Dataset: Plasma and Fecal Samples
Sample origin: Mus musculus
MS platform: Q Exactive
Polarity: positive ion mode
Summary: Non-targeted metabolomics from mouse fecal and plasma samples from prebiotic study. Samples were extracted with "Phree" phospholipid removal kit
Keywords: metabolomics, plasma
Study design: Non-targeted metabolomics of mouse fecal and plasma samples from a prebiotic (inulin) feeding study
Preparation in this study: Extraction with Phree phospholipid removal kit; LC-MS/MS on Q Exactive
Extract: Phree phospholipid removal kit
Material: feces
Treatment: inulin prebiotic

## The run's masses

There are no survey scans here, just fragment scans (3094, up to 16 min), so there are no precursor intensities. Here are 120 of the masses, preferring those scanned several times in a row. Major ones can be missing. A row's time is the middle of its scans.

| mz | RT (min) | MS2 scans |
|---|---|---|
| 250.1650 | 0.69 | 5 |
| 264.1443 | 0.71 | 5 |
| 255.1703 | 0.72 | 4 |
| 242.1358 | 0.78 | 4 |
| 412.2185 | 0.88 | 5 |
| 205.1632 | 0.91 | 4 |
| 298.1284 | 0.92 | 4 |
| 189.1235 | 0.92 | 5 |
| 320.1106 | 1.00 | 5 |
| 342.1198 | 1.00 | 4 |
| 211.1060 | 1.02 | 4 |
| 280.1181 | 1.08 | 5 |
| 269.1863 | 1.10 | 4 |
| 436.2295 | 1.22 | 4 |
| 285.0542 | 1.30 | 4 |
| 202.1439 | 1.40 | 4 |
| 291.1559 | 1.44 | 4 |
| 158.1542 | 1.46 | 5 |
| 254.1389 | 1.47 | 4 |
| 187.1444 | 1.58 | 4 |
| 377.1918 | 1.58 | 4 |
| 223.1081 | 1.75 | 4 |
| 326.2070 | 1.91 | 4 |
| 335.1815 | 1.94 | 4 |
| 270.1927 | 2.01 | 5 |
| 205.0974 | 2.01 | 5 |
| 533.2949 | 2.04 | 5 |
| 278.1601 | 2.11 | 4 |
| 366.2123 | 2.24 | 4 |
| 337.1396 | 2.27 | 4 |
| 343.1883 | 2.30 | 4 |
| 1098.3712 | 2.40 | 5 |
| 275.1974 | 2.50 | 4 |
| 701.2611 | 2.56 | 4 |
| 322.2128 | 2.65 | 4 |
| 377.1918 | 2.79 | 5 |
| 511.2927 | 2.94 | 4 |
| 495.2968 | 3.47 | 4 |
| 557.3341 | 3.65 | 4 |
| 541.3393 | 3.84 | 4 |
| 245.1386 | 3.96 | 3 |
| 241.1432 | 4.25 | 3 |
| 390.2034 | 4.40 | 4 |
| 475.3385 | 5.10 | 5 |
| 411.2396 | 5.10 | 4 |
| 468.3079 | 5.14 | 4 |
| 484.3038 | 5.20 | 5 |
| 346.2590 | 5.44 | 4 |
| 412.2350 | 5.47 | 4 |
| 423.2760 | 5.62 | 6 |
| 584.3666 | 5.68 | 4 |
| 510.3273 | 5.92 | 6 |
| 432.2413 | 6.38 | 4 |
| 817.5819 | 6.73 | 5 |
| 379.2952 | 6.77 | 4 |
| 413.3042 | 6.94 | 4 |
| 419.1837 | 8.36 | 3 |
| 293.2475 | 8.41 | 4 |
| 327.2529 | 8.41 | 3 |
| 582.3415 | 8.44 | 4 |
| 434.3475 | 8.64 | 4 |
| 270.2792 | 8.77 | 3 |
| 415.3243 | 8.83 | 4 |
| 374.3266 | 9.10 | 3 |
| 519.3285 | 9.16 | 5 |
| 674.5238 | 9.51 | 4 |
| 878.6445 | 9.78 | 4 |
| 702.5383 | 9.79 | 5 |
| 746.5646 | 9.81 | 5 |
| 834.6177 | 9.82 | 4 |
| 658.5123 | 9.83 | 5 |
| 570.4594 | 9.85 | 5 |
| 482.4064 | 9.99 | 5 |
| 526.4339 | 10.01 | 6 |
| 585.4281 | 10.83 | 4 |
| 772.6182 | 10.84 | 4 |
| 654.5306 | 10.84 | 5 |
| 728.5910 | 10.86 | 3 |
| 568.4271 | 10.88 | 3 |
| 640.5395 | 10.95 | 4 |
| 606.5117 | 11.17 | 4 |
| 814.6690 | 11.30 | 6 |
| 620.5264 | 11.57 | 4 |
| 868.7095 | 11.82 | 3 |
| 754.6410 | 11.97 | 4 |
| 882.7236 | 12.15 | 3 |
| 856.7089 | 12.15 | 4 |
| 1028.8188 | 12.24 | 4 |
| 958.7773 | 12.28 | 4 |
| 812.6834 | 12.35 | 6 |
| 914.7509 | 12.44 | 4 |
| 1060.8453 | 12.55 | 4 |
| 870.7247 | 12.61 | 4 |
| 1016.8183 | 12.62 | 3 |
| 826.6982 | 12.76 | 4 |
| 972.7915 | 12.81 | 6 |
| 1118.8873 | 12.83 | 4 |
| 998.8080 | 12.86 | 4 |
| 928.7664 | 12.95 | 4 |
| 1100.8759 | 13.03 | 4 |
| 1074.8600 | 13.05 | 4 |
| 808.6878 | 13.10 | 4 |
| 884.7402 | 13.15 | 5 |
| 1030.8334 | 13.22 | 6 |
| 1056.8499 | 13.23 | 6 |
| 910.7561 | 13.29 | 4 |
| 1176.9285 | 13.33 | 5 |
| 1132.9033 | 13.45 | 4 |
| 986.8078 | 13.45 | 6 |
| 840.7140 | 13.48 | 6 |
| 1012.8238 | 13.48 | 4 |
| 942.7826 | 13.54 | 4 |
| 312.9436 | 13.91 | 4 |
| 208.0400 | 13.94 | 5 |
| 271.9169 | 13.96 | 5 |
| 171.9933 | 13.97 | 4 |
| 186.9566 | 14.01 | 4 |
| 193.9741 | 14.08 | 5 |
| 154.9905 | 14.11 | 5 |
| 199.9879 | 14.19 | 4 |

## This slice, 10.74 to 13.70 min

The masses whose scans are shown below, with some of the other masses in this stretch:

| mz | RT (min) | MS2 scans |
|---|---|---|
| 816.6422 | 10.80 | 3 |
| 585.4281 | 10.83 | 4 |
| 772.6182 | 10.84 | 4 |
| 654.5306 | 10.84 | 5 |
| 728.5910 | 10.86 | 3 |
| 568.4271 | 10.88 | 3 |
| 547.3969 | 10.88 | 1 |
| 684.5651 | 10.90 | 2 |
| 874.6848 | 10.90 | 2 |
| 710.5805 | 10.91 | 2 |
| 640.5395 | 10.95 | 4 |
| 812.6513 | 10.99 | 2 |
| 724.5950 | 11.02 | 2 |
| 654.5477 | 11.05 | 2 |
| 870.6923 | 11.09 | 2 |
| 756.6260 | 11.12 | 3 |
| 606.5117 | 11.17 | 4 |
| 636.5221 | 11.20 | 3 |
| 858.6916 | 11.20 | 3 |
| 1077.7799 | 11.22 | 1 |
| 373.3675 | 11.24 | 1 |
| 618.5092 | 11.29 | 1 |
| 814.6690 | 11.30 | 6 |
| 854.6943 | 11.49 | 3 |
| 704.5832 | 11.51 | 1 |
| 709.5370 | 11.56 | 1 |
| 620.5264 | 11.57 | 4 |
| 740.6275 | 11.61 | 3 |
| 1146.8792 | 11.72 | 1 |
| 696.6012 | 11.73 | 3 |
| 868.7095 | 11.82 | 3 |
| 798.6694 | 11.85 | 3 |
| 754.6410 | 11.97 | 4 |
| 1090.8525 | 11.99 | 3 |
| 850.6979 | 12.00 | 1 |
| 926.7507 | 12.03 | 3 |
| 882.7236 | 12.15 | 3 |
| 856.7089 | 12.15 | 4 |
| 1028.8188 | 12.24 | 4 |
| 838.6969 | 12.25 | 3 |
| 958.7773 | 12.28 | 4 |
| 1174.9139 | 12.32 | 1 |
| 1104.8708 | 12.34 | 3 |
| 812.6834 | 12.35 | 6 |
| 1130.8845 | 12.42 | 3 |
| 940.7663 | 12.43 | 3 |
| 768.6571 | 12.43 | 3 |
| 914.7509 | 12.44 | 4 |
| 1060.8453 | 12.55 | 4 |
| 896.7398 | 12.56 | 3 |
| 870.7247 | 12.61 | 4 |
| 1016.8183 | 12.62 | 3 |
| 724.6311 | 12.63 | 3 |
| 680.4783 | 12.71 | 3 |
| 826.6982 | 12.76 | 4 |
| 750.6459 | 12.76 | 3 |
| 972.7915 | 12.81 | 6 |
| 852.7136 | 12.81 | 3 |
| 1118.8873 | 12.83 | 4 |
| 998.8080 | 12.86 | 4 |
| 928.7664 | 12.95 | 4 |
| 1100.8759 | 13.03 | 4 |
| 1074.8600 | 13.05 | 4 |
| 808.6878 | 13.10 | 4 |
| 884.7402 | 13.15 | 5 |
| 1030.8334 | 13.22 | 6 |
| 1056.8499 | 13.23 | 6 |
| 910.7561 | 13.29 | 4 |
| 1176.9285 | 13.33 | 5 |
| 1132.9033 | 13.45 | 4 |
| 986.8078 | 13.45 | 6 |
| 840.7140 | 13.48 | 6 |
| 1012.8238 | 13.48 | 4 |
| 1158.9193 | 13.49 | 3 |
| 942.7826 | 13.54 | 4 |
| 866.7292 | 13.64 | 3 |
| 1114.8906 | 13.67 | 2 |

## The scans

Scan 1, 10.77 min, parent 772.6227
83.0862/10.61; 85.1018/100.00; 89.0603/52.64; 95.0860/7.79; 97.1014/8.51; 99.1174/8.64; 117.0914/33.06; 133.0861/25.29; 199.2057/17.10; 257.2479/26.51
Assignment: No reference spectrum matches. No confident formula. By mass alone: 133.0861 C6H13O3+, 117.0914 C6H13O2+, 99.1174 C7H15+, 97.1014 C7H13+, 95.0860 C7H11+, 89.0603 C4H9O2+, 85.1018 C6H13+, 83.0862 C6H11+. Often a marker: 133.0861 (polyethylene glycol unit), 89.0603 (polyethylene glycol unit); isomers are possible.

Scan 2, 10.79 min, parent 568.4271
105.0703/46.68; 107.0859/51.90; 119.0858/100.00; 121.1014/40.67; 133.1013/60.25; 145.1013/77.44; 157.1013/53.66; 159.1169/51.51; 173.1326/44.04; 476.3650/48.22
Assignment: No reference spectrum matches. Formula candidates: C36H59NO2P+, score 0.11. By mass alone: 173.1326 C13H17+, 159.1169 C12H15+, 157.1013 C12H13+, 145.1013 C11H13+, 133.1013 C10H13+, 121.1014 C9H13+, 119.0858 C9H11+, 107.0859 C8H11+, 105.0703 C8H9+.

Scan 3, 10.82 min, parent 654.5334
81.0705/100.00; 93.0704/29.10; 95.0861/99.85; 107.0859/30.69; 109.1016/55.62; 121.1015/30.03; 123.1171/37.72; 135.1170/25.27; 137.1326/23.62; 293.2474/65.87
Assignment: Ion C38H72NO7+, likely [M+NH4]+ of C38H68O7; structure open.
Peak formulas, by exact mass:
- 293.2474 = C19H33O2+
- 137.1326 = C10H17+
- 135.1170 = C10H15+
- 123.1171 = C9H15+
- 121.1015 = C9H13+
- 109.1016 = C8H13+
- 107.0859 = C8H11+
- 95.0861 = C7H11+
- 93.0704 = C7H9+
- 81.0705 = C6H9+

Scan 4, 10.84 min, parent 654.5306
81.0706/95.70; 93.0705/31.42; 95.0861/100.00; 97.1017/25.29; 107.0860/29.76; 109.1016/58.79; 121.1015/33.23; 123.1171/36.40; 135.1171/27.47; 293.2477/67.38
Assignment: Ion C38H72NO7+, likely [M+NH4]+ of C38H68O7; structure open.
Peak formulas, by exact mass:
- 293.2477 = C19H33O2+
- 135.1171 = C10H15+
- 123.1171 = C9H15+
- 121.1015 = C9H13+
- 109.1016 = C8H13+
- 107.0860 = C8H11+
- 97.1017 = C7H13+
- 95.0861 = C7H11+
- 93.0705 = C7H9+
- 81.0706 = C6H9+

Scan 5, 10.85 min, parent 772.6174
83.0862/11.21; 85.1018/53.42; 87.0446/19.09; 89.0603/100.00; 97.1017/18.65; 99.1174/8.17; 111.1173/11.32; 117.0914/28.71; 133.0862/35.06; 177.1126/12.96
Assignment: Tentatively CCCCCCCCCCCCCCCCCCOCCOCCOCCOCCOCCOCCOCCOCCOCCOCCOCCO or a related isomer (C40H82O12, [M+NH4]+). Likely class: Organooxygen compounds.
Peak formulas, by exact mass:
- 177.1126 = C8H17O4+
- 133.0862 = C6H13O3+
- 117.0914 = C6H13O2+
- 111.1173 = C8H15+
- 99.1174 = C7H15+
- 97.1017 = C7H13+
- 89.0603 = C4H9O2+
- 87.0446 = C4H7O2+
- 85.1018 = C6H13+
- 83.0862 = C6H11+

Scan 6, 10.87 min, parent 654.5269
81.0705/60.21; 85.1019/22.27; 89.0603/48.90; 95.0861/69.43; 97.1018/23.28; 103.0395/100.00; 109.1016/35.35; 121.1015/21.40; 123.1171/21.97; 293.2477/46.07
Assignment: Ion formula probably C38H72NO7+. A better scan would help confirm this.
Peak formulas, by exact mass:
- 293.2477 = C19H33O2+
- 123.1171 = C9H15+
- 121.1015 = C9H13+
- 109.1016 = C8H13+
- 103.0395 = C4H7O3+
- 97.1018 = C7H13+
- 95.0861 = C7H11+
- 85.1019 = C6H13+
- 81.0705 = C6H9+

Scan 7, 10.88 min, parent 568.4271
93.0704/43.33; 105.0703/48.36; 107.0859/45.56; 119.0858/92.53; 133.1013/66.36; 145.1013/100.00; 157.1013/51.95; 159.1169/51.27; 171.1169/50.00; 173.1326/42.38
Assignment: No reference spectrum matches. Formula candidates: C36H59NO2P+, score 0.12. By mass alone: 173.1326 C13H17+, 171.1169 C13H15+, 159.1169 C12H15+, 157.1013 C12H13+, 145.1013 C11H13+, 133.1013 C10H13+, 119.0858 C9H11+, 107.0859 C8H11+, 105.0703 C8H9+, 93.0704 C7H9+.

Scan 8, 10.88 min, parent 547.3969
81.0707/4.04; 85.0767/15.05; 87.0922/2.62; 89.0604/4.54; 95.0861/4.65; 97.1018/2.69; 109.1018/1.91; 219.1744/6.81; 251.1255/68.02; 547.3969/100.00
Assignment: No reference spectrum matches. No confident formula. By mass alone: 95.0861 C7H11+, 89.0604 C4H9O2+, 85.0767 C4H9N2+, 81.0707 C6H9+.

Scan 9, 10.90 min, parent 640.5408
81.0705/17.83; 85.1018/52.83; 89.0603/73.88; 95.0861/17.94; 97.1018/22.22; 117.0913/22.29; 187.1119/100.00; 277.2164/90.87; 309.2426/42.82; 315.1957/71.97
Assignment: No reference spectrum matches. No confident formula. By mass alone: 117.0913 C6H13O2+, 97.1018 C7H13+, 95.0861 C7H11+, 89.0603 C4H9O2+, 85.1018 C6H13+, 81.0705 C6H9+. Often a marker: 89.0603 (polyethylene glycol unit); isomers are possible.

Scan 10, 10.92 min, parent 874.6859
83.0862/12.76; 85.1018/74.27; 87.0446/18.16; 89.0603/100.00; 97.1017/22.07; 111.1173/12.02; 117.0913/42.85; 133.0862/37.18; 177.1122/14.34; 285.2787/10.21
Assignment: Ion C45H96NO14+, likely [M+NH4]+ of C45H92O14; structure open.
Peak formulas, by exact mass:
- 285.2787 = C18H37O2+
- 177.1122 = C8H17O4+
- 133.0862 = C6H13O3+
- 117.0913 = C6H13O2+
- 111.1173 = C8H15+
- 97.1017 = C7H13+
- 89.0603 = C4H9O2+
- 87.0446 = C4H7O2+
- 85.1018 = C6H13+
- 83.0862 = C6H11+

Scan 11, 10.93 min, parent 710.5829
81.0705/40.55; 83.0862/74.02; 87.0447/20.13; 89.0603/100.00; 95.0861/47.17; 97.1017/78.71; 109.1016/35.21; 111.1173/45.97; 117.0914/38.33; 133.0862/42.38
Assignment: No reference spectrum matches. No confident formula. By mass alone: 133.0862 C6H13O3+, 117.0914 C6H13O2+, 111.1173 C8H15+, 109.1016 C8H13+, 97.1017 C7H13+, 95.0861 C7H11+, 89.0603 C4H9O2+, 87.0447 C4H7O2+, 83.0862 C6H11+, 81.0705 C6H9+. Often a marker: 133.0862 (polyethylene glycol unit), 89.0603 (polyethylene glycol unit); isomers are possible.

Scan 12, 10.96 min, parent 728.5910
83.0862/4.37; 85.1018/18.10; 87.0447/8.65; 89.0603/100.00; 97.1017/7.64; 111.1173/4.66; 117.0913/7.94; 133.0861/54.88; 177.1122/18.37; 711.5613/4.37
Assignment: Tentatively CCCCCCCCCCCCCCCCCCOCCOCCOCCOCCOCCOCCOCCOCCOCCOCCO or a related isomer (C38H78O11, [M+NH4]+). Likely class: Organooxygen compounds.
Peak formulas, by exact mass:
- 711.5613 = C38H79O11+ loss of NH3
- 117.0913 = C6H13O2+
- 111.1173 = C8H15+
- 97.1017 = C7H13+
- 87.0447 = C4H7O2+
- 85.1018 = C6H13+
- 83.0862 = C6H11+

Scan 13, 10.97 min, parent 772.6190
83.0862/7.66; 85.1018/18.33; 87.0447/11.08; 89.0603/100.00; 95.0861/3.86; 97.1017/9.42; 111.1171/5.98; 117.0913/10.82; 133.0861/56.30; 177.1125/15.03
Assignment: Tentatively CCCCCCCCCCCCCCCCCCOCCOCCOCCOCCOCCOCCOCCOCCOCCOCCOCCO or a related isomer (C40H82O12, [M+NH4]+). Likely class: Organooxygen compounds.
Peak formulas, by exact mass:
- 177.1125 = C8H17O4+
- 133.0861 = C6H13O3+
- 117.0913 = C6H13O2+
- 111.1171 = C8H15+
- 97.1017 = C7H13+
- 89.0603 = C4H9O2+
- 87.0447 = C4H7O2+
- 85.1018 = C6H13+
- 83.0862 = C6H11+

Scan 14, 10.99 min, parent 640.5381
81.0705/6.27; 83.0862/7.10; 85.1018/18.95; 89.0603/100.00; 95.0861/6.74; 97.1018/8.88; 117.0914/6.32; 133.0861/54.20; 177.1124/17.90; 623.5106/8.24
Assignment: Tentatively CCCCCCCCCCCCCCCCCCOCCOCCOCCOCCOCCOCCOCCOCCO or a related isomer (C34H70O9, [M+NH4]+). Likely class: Organooxygen compounds.
Peak formulas, by exact mass:
- 623.5106 = C34H71O9+ loss of NH3
- 117.0914 = C6H13O2+
- 97.1018 = C7H13+
- 95.0861 = C7H11+
- 85.1018 = C6H13+
- 83.0862 = C6H11+
- 81.0705 = C6H9+

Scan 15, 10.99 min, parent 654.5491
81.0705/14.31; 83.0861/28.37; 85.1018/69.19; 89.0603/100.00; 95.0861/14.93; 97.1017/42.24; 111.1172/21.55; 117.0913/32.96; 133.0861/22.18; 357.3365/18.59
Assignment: Ion C35H76NO9+, likely [M+NH4]+ of C35H72O9; structure open. Likely class: Organooxygen compounds. A better scan would help confirm this.
Peak formulas, by exact mass:
- 357.3365 = C22H45O3+
- 117.0913 = C6H13O2+
- 111.1172 = C8H15+
- 97.1017 = C7H13+
- 95.0861 = C7H11+
- 85.1018 = C6H13+
- 83.0861 = C6H11+
- 81.0705 = C6H9+

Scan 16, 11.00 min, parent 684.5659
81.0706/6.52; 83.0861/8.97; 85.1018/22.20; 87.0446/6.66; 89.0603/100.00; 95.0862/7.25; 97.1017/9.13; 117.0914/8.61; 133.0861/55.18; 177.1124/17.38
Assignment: [M+NH4]+ of C36H74O10; probably CCCCCCCCCCCCCCCCCCOCCOCCOCCOCCOCCOCCOCCOCCOCCO or a near isomer. Likely class: Organooxygen compounds.
Peak formulas, by exact mass:
- 117.0914 = C6H13O2+
- 97.1017 = C7H13+
- 95.0862 = C7H11+
- 87.0446 = C4H7O2+
- 85.1018 = C6H13+
- 83.0861 = C6H11+
- 81.0706 = C6H9+

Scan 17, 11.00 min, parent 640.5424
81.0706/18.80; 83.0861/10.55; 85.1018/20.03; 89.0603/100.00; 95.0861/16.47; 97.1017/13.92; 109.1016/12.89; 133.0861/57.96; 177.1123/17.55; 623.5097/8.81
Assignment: Ion formula probably C38H72NO6+. What was isolated is the M+2 isotope of that ion.

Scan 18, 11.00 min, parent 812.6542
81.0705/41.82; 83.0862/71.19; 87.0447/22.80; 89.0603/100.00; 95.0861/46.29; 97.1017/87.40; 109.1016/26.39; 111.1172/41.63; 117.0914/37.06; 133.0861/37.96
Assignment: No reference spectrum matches. No confident formula. By mass alone: 133.0861 C6H13O3+, 117.0914 C6H13O2+, 111.1172 C8H15+, 109.1016 C8H13+, 97.1017 C7H13+, 95.0861 C7H11+, 89.0603 C4H9O2+, 87.0447 C4H7O2+, 83.0862 C6H11+, 81.0705 C6H9+. Often a marker: 133.0861 (polyethylene glycol unit), 89.0603 (polyethylene glycol unit); isomers are possible.

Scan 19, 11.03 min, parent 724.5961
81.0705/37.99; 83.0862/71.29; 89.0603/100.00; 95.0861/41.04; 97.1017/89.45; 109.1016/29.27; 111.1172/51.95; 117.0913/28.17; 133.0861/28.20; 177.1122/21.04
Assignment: Ion formula probably C39H82NO10+.
Possible structures for C39H78O10 [M+NH4]+ (probability):
- CCCCCCCCC=CCCCCCCCCOCCOCCOCCOCCOCCOCCOCCOCCOCCOC(C)C (in silico) 0.07
- C=CCOCCOCCOCCOCCOCCOCCOCCOCCOCCOCCCCCCCCCCCCCCCCCC 0.06
- not listed 0.87
Peak formulas, by exact mass:
- 117.0913 = C6H13O2+
- 111.1172 = C8H15+
- 109.1016 = C8H13+
- 97.1017 = C7H13+
- 95.0861 = C7H11+
- 83.0862 = C6H11+
- 81.0705 = C6H9+

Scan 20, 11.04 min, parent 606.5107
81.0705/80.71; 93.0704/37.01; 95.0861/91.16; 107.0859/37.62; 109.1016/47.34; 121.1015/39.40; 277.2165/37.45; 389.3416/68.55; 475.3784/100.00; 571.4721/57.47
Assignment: Ion formula probably C37H68NO5+.
Peak formulas, by exact mass:
- 571.4721 = C37H63O4+ loss of H2O + NH3
- 475.3784 = C30H51O4+
- 389.3416 = C26H45O2+
- 277.2165 = C18H29O2+
- 121.1015 = C9H13+
- 109.1016 = C8H13+
- 107.0859 = C8H11+
- 95.0861 = C7H11+
- 93.0704 = C7H9+
- 81.0705 = C6H9+

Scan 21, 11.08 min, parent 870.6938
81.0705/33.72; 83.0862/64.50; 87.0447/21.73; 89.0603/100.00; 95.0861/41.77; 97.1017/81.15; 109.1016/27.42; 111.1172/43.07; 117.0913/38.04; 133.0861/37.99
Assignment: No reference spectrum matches. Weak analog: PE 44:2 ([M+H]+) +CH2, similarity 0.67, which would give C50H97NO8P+. No confident formula. By mass alone: 133.0861 C6H13O3+, 117.0913 C6H13O2+, 111.1172 C8H15+, 109.1016 C8H13+, 97.1017 C7H13+, 95.0861 C7H11+, 89.0603 C4H9O2+, 87.0447 C4H7O2+, 83.0862 C6H11+, 81.0705 C6H9+. Often a marker: 133.0861 (polyethylene glycol unit), 89.0603 (polyethylene glycol unit); isomers are possible.

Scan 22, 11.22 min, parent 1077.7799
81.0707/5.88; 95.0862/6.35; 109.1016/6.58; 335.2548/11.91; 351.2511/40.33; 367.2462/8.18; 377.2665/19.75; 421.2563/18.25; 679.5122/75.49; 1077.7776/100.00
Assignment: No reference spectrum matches. No confident formula. By mass alone: 109.1016 C8H13+, 95.0862 C7H11+, 81.0707 C6H9+.

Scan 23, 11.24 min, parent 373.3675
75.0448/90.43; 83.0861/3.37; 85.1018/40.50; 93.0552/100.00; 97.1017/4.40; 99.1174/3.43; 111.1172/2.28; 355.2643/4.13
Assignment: Ion C23H49O3+, likely [M+H]+ of C23H48O3; structure open. Likely class: Glycerolipids.
Peak formulas, by exact mass:
- 97.1017 = C7H13+
- 93.0552 = C3H9O3+
- 85.1018 = C6H13+
- 75.0448 = C3H7O2+

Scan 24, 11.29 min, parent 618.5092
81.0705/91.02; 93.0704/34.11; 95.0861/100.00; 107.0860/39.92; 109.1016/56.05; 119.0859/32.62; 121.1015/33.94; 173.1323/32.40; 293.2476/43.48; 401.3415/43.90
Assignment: Ion formula probably C38H68NO5+.
Peak formulas, by exact mass:
- 401.3415 = C27H45O2+
- 293.2476 = C19H33O2+
- 173.1323 = C13H17+
- 121.1015 = C9H13+
- 119.0859 = C9H11+
- 109.1016 = C8H13+
- 107.0860 = C8H11+
- 95.0861 = C7H11+
- 93.0704 = C7H9+
- 81.0705 = C6H9+

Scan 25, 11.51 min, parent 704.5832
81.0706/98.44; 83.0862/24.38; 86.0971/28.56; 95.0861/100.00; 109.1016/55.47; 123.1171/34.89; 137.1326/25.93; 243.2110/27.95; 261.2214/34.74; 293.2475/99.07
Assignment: Ion formula probably C43H78NO6+.
Peak formulas, by exact mass:
- 293.2475 = C19H33O2+
- 261.2214 = C18H29O+
- 243.2110 = C18H27+
- 137.1326 = C10H17+
- 123.1171 = C9H15+
- 109.1016 = C8H13+
- 95.0861 = C7H11+
- 83.0862 = C6H11+
- 81.0706 = C6H9+

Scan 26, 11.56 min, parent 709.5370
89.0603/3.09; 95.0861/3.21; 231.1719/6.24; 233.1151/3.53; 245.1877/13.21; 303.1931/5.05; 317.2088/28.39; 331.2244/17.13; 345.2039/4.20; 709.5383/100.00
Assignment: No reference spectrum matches. No confident formula. By mass alone: 95.0861 C7H11+, 89.0603 C4H9O2+.

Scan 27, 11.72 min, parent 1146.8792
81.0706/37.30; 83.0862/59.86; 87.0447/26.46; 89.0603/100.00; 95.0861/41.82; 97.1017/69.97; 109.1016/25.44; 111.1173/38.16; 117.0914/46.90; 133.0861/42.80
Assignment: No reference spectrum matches. No confident formula. By mass alone: 133.0861 C6H13O3+, 117.0914 C6H13O2+, 111.1173 C8H15+, 109.1016 C8H13+, 97.1017 C7H13+, 95.0861 C7H11+, 89.0603 C4H9O2+, 87.0447 C4H7O2+, 83.0862 C6H11+, 81.0706 C6H9+. Often a marker: 133.0861 (polyethylene glycol unit), 89.0603 (polyethylene glycol unit); isomers are possible.

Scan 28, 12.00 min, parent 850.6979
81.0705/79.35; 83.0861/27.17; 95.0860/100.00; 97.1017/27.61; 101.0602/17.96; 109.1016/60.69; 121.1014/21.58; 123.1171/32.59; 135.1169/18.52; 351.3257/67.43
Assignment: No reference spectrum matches. No confident formula. By mass alone: 135.1169 C10H15+, 123.1171 C9H15+, 121.1014 C9H13+, 109.1016 C8H13+, 101.0602 C5H9O2+, 97.1017 C7H13+, 95.0860 C7H11+, 83.0861 C6H11+, 81.0705 C6H9+.

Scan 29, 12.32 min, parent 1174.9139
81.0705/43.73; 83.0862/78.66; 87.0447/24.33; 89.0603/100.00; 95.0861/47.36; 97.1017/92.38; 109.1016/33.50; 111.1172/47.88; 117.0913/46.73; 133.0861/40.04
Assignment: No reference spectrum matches. No confident formula. By mass alone: 133.0861 C6H13O3+, 117.0913 C6H13O2+, 111.1172 C8H15+, 109.1016 C8H13+, 97.1017 C7H13+, 95.0861 C7H11+, 89.0603 C4H9O2+, 87.0447 C4H7O2+, 83.0862 C6H11+, 81.0705 C6H9+. Often a marker: 133.0861 (polyethylene glycol unit), 89.0603 (polyethylene glycol unit); isomers are possible.

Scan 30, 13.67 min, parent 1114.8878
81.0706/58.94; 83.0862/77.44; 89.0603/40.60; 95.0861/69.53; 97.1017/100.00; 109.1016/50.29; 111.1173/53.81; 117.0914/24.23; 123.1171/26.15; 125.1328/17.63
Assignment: Ion formula probably C60H124NO16+. This ion alone may not settle the call.
Peak formulas, by exact mass:
- 125.1328 = C9H17+
- 123.1171 = C9H15+
- 117.0914 = C6H13O2+
- 111.1173 = C8H15+
- 109.1016 = C8H13+
- 97.1017 = C7H13+
- 95.0861 = C7H11+
- 83.0862 = C6H11+
- 81.0706 = C6H9+

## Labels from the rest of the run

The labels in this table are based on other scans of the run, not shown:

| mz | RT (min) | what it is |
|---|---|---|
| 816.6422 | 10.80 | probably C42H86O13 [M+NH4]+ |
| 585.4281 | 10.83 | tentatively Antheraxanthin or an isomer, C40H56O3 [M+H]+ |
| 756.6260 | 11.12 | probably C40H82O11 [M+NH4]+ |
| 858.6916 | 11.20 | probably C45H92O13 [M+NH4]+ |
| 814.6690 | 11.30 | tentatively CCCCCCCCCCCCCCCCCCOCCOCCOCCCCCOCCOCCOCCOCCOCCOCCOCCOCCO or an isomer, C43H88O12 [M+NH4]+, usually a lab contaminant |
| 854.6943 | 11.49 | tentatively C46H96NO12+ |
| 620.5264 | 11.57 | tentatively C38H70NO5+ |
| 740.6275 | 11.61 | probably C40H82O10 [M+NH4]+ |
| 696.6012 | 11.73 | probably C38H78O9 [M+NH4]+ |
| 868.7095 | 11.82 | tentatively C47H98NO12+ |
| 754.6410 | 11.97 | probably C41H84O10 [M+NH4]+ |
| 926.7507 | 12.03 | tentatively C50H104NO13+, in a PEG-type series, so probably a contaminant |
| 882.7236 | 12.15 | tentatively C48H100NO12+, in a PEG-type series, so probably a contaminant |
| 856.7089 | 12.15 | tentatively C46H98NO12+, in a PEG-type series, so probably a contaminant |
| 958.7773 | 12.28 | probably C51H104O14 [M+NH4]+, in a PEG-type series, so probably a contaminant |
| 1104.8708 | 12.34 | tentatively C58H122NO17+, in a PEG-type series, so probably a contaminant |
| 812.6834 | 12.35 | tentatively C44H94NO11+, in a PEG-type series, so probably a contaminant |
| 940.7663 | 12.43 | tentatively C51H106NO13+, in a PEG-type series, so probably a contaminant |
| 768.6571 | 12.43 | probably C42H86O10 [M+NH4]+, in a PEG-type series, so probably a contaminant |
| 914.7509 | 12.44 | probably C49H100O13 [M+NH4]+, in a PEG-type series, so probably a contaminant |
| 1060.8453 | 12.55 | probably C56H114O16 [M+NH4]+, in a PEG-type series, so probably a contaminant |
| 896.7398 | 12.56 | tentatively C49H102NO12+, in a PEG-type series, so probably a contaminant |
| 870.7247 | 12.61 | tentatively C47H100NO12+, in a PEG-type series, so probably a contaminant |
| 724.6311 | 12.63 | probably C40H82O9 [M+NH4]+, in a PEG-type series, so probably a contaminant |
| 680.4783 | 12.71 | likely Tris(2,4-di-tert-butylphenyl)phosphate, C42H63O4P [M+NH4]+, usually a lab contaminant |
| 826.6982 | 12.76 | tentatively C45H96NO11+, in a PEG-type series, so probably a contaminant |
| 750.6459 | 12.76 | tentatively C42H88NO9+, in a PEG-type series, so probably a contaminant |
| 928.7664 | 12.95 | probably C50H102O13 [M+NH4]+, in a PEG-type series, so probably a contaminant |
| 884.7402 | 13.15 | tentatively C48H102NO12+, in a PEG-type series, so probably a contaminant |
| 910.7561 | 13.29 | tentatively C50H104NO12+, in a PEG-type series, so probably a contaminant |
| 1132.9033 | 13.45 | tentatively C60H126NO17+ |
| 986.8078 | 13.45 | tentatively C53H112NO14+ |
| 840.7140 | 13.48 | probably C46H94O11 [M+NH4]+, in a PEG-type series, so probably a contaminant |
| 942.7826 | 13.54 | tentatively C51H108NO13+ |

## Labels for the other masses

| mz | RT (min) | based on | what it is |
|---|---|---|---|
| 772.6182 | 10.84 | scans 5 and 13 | tentatively CCCCCCCCCCCCCCCCCCOCCOCCOCCOCCOCCOCCOCCOCCOCCOCCOCCO or an isomer, C40H82O12 [M+NH4]+, usually a lab contaminant |
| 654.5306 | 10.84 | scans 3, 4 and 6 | probably C38H68O7 [M+NH4]+ |
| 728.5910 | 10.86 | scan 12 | tentatively CCCCCCCCCCCCCCCCCCOCCOCCOCCOCCOCCOCCOCCOCCOCCOCCO or an isomer, C38H78O11 [M+NH4]+, usually a lab contaminant |
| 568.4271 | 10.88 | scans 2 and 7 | not assigned |
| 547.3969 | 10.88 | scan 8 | not assigned |
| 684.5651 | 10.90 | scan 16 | likely CCCCCCCCCCCCCCCCCCOCCOCCOCCOCCOCCOCCOCCOCCOCCO or an isomer, C36H74O10 [M+NH4]+, usually a lab contaminant |
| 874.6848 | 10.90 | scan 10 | probably C45H92O14 [M+NH4]+ |
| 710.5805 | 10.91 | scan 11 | not assigned |
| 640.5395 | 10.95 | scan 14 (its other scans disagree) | tentatively CCCCCCCCCCCCCCCCCCOCCOCCOCCOCCOCCOCCOCCOCCO or an isomer, C34H70O9 [M+NH4]+, usually a lab contaminant |
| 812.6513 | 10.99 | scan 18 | not assigned |
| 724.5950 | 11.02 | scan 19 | tentatively C39H82NO10+ |
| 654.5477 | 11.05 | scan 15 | probably C35H72O9 [M+NH4]+ |
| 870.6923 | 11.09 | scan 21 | not assigned |
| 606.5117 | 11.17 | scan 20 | tentatively C37H68NO5+ |
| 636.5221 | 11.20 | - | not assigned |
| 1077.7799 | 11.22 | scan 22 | not assigned |
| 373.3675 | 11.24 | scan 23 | probably C23H48O3 [M+H]+ |
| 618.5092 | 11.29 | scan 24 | tentatively C38H68NO5+ |
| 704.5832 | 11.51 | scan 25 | tentatively C43H78NO6+ |
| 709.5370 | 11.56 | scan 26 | not assigned |
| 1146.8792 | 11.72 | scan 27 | not assigned |
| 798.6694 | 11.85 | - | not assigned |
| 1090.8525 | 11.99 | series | probably an ethoxylated polymer, in a series 44.026 Da apart in neutral mass |
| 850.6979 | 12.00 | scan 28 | not assigned |
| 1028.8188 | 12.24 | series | probably an ethoxylated polymer, in a series 44.026 Da apart in neutral mass |
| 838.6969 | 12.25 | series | probably an ethoxylated polymer, in a series 44.026 Da apart in neutral mass |
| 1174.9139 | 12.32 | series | probably an ethoxylated polymer, in a series 44.026 Da apart in neutral mass |
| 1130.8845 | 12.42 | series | probably an ethoxylated polymer, in a series 44.026 Da apart in neutral mass |
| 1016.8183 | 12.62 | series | probably an ethoxylated polymer, in a series 44.026 Da apart in neutral mass |
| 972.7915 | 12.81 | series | probably an ethoxylated polymer, in a series 44.026 Da apart in neutral mass |
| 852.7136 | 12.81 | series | probably an ethoxylated polymer, in a series 44.026 Da apart in neutral mass |
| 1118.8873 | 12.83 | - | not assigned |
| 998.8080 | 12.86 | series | probably an ethoxylated polymer, in a series 44.026 Da apart in neutral mass |
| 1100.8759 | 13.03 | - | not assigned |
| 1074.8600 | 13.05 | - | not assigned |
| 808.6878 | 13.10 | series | probably an ethoxylated polymer, in a series 44.026 Da apart in neutral mass |
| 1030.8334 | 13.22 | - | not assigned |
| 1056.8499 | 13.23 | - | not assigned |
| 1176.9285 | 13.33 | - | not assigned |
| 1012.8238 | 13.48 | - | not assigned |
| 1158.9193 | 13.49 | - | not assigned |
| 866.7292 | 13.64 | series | probably an ethoxylated polymer, in a series 44.026 Da apart in neutral mass |
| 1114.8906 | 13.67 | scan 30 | tentatively C60H124NO16+ |